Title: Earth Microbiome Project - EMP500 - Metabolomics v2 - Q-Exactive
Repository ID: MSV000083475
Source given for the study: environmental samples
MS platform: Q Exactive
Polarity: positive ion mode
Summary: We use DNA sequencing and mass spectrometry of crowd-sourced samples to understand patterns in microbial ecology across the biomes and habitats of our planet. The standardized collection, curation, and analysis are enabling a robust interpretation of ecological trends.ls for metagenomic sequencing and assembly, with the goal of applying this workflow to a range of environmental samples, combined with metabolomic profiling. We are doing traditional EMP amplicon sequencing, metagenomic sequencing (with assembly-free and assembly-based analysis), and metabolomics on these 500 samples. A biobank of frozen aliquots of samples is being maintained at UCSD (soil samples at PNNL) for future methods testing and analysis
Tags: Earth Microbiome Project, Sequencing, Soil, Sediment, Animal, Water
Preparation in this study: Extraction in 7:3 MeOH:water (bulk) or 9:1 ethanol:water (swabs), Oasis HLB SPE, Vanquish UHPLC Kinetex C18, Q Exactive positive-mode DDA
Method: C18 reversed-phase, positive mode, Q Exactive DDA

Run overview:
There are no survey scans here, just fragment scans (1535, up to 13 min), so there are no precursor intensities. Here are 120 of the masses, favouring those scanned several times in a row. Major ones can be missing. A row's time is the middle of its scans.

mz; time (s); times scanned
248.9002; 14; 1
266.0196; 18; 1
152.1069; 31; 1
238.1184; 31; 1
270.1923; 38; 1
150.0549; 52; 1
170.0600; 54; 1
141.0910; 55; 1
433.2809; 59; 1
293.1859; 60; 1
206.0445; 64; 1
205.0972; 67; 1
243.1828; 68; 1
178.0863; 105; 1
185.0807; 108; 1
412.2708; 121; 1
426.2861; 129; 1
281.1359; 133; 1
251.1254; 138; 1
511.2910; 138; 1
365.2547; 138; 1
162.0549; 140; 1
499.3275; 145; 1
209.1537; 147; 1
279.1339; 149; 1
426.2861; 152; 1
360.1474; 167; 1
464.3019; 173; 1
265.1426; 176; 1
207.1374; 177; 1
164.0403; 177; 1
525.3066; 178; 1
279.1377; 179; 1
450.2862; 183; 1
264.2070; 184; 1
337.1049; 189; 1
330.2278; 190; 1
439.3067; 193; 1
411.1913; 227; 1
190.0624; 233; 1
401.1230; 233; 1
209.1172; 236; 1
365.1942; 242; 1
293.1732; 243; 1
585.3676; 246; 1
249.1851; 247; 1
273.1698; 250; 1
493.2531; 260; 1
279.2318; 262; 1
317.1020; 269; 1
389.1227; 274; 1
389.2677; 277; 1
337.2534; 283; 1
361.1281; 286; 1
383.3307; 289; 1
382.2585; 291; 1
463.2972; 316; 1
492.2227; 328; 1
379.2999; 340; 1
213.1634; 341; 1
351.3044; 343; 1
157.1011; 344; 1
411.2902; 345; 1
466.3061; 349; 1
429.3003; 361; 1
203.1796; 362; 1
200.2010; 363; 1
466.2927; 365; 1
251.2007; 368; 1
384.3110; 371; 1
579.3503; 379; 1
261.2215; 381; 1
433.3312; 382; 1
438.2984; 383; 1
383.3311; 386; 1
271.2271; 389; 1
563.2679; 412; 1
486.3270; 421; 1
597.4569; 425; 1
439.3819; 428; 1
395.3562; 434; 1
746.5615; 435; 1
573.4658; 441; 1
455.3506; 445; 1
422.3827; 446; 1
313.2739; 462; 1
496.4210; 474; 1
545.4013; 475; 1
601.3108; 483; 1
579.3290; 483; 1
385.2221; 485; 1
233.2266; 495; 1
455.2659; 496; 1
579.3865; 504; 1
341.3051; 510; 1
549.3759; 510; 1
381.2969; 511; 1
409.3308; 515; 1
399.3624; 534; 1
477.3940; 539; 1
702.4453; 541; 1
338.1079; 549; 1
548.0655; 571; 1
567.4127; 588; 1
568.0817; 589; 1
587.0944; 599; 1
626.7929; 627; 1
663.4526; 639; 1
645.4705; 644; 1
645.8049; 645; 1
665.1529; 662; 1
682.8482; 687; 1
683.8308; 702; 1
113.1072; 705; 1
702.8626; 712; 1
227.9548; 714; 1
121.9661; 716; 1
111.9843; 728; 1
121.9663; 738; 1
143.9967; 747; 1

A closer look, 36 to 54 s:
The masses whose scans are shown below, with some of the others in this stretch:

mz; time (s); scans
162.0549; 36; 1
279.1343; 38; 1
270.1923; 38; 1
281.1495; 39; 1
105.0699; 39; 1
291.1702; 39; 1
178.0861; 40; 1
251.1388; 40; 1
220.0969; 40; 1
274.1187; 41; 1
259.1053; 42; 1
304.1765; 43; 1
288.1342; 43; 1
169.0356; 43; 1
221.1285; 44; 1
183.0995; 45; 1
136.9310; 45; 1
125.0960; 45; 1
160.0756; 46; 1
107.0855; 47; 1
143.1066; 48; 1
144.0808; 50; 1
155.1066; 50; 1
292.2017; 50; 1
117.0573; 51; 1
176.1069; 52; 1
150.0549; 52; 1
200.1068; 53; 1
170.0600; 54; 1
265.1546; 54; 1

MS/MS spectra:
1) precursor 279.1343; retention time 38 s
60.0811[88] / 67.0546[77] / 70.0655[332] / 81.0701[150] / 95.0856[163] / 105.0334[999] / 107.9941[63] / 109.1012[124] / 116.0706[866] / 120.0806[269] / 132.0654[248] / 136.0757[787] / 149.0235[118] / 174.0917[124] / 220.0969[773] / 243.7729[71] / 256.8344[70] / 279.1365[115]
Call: Ion formula probably C14H19N2O4+. Estimated probability 0.61.
Structure candidates for C14H18N2O4 [M+H]+, most likely first: tyrosyl-proline, NC(Cc1ccc(O)cc1)C(=O)N1CCCC1C(=O)O, p=13%; not listed, p=87%

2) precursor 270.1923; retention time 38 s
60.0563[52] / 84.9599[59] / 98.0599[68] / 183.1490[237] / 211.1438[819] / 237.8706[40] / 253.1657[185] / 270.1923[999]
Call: Losses from the precursor: NH3 to 253.1657. Fragments: 211.1438 C11H19N2O2+, 183.1490 C10H19N2O+. [M+H]+ of C12H23N5O2; a weak lead is cyclo(L-Leu-Arg), CC(C)CC1NC(=O)C(CCCNC(=N)N)NC1=O or something close to it. Estimated probability 0.51. Class: Carboxylic acids and derivatives.
Structure candidates for C12H23N5O2 [M+H]+, most likely first: cyclo(L-Leu-Arg), CC(C)CC1NC(=O)C(CCCNC(=N)N)NC1=O, p=36%; CCC(C)C1NC(=O)C(CCCNC(=N)N)NC1=O (in silico), p=8%; not listed, p=56%

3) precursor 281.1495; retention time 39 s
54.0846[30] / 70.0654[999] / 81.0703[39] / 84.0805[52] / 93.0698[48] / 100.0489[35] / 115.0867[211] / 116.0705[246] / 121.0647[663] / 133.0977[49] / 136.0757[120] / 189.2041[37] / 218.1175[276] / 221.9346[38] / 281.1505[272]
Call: C14H21N2O4+; most likely C14H20N2O4 as [M+H]+. No structure assigned. Estimated probability 0.74. Class: Carboxylic acids and derivatives.

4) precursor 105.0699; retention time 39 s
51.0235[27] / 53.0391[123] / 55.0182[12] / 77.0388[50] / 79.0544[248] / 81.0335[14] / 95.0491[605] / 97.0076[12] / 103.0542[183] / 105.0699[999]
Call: Composition C8H9+; not identified further. May be an in-source fragment.

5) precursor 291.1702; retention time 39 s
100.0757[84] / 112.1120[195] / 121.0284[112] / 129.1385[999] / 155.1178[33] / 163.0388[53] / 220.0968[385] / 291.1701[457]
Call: Fragments: 220.0968 C12H14NO3+, 163.0388 C9H7O3+, 129.1385 C7H17N2+, 121.0284 C7H5O2+, 112.1120 C7H14N+, 100.0757 C5H10NO+. C16H23N2O3+; most likely C16H22N2O3 as [M+H]+. No structure assigned. Estimated probability 0.99.

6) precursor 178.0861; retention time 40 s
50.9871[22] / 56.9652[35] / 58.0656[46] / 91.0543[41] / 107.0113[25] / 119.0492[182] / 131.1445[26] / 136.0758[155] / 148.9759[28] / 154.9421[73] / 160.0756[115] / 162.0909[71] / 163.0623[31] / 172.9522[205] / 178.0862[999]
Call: Losses from the precursor: H2O to 160.0756, C2H2O to 136.0758. Fragment formulas: 160.0756 C10H10NO+, 136.0758 C8H10NO+, 119.0492 C8H7O+. Composition C10H12NO2+; not identified further. Estimated probability 1.00.

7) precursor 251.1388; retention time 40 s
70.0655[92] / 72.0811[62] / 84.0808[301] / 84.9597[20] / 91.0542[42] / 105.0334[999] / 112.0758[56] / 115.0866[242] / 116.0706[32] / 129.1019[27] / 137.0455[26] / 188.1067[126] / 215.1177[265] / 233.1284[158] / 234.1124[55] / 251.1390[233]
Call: Losses from the precursor: H2O to 233.1284, 2 H2O to 215.1177. Tentatively 6-amino-2-benzamidohexanoic acid, NCCCCC(NC(=O)c1ccccc1)C(=O)O (C13H18N2O3, [M+H]+). Estimated probability 0.59.
Structure candidates for C13H18N2O3 [M+H]+, most likely first: 6-amino-2-benzamidohexanoic acid, NCCCCC(NC(=O)c1ccccc1)C(=O)O, p=59%; 2-amino-6-(phenylformamido)hexanoic acid, NC(CCCCNC(=O)c1ccccc1)C(=O)O, p=4%; not listed, p=37%

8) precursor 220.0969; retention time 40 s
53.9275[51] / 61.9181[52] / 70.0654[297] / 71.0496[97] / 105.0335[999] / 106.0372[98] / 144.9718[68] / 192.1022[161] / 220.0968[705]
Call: Composition C12H14NO3+; not identified further. Estimated probability 0.97.

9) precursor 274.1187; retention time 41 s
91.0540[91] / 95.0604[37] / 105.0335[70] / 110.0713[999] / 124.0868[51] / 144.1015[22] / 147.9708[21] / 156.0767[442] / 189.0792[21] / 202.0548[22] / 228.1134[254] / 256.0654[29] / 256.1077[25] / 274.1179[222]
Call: Assigned product ions: 156.0767 C6H10N3O2+, 110.0713 C5H8N3+. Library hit: O=C(Cc1ccccc1)NC(Cc1cnc[nH]1)C(=O)O; C14H15N3O3; [M+H]+.

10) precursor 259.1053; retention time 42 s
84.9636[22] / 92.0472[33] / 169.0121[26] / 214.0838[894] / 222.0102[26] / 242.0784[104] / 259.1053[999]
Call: Losses from the precursor: NH3 to 242.0784, CH3NO to 214.0838. Fragments: 242.0784 C12H13NNaO3+, 214.0838 C11H13NNaO2+. Tentatively beta-Ala-Phe, NCCC(=O)NC(Cc1ccccc1)C(=O)O (C12H16N2O3, [M+Na]+). Estimated probability 0.60.
Structure candidates for C12H16N2O3 [M+Na]+, most likely first: beta-Ala-Phe, NCCC(=O)NC(Cc1ccccc1)C(=O)O, p=60%; not listed, p=40%

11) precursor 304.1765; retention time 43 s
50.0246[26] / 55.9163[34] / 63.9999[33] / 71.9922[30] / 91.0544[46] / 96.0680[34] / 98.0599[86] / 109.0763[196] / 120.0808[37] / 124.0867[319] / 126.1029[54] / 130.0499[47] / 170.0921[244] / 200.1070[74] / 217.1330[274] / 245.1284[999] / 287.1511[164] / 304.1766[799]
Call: Losses from the precursor: NH3 to 287.1511. Ion formula probably C15H22N5O2+. Estimated probability 0.54.
Structure candidates for C15H21N5O2 [M+H]+, most likely first: N=C(N)NCCCC1NC(=O)C(Cc2ccccc2)NC1=O, p=39%; COc1ccc(OC)c(NC2=NC3(CCCC3)N=C(N)N2)c1, p=4%; not listed, p=57%

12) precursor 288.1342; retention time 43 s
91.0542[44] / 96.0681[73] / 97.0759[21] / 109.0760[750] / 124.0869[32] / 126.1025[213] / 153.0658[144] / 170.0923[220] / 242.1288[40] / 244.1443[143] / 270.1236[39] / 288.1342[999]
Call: Composition C15H18N3O3+; not identified further. Estimated probability 1.00. Class: Carboxylic acids and derivatives.

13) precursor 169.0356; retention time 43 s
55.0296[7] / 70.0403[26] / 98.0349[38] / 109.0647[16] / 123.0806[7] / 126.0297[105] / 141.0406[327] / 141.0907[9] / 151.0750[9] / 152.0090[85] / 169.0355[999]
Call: Putatively Uric acid (C5H4N4O3, [M+H]+): c12[nH]c(=O)[nH]c(=O)c1[nH]c(=O)[nH]2 Stereochemistry is not determined. (Imidazopyrimidines)

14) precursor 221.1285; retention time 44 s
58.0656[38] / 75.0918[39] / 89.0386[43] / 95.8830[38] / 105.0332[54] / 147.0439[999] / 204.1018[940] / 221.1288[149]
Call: Losses from the precursor: NH3 to 204.1018. Assigned product ions: 204.1018 C12H14NO2+, 147.0439 C9H7O2+. Tentatively N-(3-aminopropyl)-3-(4-hydroxyphenyl)prop-2-enimidic acid, NCCCNC(=O)C=Cc1ccc(O)cc1 (C12H16N2O2, [M+H]+). Estimated probability 0.63. Class: Cinnamic acids and derivatives.
Structure candidates for C12H16N2O2 [M+H]+, most likely first: N-(3-aminopropyl)-3-(4-hydroxyphenyl)prop-2-enimidic acid, NCCCNC(=O)C=Cc1ccc(O)cc1, p=63%; not listed, p=37%

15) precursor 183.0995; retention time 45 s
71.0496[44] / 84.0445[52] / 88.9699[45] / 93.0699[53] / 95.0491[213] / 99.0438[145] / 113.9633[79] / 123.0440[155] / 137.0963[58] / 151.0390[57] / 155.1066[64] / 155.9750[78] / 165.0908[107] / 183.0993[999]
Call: Likely inorganic or metal-containing ion. This scan alone may not settle the call. Estimated probability 0.78.

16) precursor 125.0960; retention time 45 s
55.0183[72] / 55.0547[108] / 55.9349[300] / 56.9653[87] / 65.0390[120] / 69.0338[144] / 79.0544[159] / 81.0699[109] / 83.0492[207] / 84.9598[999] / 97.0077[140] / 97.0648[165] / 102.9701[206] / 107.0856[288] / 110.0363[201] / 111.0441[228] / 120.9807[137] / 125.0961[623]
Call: Losses from the precursor: H2O to 107.0856, C2H4 to 97.0648, C3H6 to 83.0492, C2H6O to 79.0544. Ion formula probably C8H13O+. Some main peaks are unassigned, so the spectrum may be mixed.

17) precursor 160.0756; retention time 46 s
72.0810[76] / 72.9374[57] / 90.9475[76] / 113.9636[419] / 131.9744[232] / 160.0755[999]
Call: Composition C10H10NO+; not identified further. This scan alone may not settle the call.

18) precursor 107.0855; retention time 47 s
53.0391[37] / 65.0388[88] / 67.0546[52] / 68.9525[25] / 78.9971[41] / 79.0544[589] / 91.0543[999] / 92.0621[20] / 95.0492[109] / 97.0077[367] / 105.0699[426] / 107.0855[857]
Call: Composition C8H11+; not identified further. Estimated probability 1.00.

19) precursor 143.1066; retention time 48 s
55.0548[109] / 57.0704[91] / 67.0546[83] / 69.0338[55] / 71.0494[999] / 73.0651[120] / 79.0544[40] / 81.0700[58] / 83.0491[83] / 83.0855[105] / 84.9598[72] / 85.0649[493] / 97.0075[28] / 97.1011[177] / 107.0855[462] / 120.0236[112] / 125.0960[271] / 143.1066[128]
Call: Peaks explained: 85.0649 C5H9O+, 71.0494 C4H7O+. C8H15O2+; most likely C8H14O2 as [M+H]+. No structure assigned. Estimated probability 0.89.

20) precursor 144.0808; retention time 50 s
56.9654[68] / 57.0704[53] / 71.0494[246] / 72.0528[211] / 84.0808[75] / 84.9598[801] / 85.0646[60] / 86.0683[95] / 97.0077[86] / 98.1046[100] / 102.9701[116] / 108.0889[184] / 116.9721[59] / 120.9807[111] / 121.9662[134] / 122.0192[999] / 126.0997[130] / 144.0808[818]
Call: Ion formula probably C10H10N+. This scan alone may not settle the call. Some main peaks are unassigned, so the spectrum may be mixed.

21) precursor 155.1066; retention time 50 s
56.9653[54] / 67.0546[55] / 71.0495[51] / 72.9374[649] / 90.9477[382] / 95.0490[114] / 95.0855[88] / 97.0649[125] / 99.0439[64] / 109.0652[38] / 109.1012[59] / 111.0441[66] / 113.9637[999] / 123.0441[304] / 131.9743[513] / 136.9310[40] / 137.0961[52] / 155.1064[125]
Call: C9H15O2+; most likely C9H14O2 as [M+H]+. No structure assigned. Some main peaks are unassigned, so the spectrum may be mixed.

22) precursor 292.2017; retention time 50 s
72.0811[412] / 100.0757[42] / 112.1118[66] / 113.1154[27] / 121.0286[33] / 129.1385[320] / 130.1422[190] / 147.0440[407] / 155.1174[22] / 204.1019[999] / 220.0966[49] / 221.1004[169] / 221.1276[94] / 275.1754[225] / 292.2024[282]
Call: Assigned ions: 204.1019 C12H14NO2+, 72.0811 C4H10N+. Composition C16H26N3O2+; not identified further. Estimated probability 1.00.

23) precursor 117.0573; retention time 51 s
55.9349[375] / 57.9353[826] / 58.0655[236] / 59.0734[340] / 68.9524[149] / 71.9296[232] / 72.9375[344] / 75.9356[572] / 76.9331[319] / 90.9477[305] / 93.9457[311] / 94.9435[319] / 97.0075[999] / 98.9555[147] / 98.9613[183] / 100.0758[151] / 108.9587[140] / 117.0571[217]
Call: Unknown.

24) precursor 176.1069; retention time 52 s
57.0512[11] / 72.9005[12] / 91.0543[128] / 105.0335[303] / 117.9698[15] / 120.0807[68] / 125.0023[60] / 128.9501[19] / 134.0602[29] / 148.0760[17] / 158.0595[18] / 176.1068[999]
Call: C11H14NO+; most likely C11H13NO as [M+H]+. No structure assigned. Estimated probability 0.94. Class: Benzene and substituted derivatives.

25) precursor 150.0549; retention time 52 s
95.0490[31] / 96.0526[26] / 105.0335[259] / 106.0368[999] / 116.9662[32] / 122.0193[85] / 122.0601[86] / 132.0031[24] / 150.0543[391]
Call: Losses from the precursor: CH3NO to 105.0335. Low-mass fragments fit 122.0601 C7H8NO+.

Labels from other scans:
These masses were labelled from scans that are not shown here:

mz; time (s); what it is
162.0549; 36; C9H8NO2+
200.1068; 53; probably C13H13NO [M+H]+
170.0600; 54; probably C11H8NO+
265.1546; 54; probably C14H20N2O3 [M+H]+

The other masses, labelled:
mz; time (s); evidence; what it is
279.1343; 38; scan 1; tentatively C14H19N2O4+
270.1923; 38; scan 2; tentatively cyclo(L-Leu-Arg) or an isomer, C12H23N5O2 [M+H]+
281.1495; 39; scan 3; probably C14H20N2O4 [M+H]+
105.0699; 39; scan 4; probably C8H9+
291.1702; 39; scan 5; probably C16H22N2O3 [M+H]+
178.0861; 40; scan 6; C10H12NO2+
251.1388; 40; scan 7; tentatively 6-amino-2-benzamidohexanoic acid, C13H18N2O3 [M+H]+
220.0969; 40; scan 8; C12H14NO3+
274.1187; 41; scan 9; putatively O=C(Cc1ccccc1)NC(Cc1cnc[nH]1)C(=O)O, C14H15N3O3 [M+H]+
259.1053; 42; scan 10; tentatively beta-Ala-Phe, C12H16N2O3 [M+Na]+
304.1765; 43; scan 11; tentatively C15H22N5O2+
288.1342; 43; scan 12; C15H18N3O3+
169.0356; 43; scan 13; putatively Uric acid, C5H4N4O3 [M+H]+
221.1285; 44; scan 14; tentatively N-(3-aminopropyl)-3-(4-hydroxyphenyl)prop-2-enimidic acid, C12H16N2O2 [M+H]+
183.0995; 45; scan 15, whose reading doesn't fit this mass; unassigned
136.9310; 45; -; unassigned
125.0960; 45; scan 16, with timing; probably [M+H-H2O]+ of the molecule that gives 143.1066 (C8H14O2)
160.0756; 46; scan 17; probably C10H10NO+
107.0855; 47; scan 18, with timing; probably [M+H-2H2O]+ of the molecule that gives 143.1066 (C8H14O2)
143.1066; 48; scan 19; probably C8H14O2 [M+H]+
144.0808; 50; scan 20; tentatively C10H10N+ (the spectrum may be mixed)
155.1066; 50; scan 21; probably C9H14O2 [M+H]+ (the spectrum may be mixed)
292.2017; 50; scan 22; C16H26N3O2+
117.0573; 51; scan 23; unassigned
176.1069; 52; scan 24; probably C11H13NO [M+H]+
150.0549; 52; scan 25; unassigned

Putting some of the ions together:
- At 48 s, 3 masses probably come from one molecule, C8H14O2: 143.1066 [M+H]+, 125.0960 [M+H-H2O]+ and 107.0855 [M+H-2H2O]+.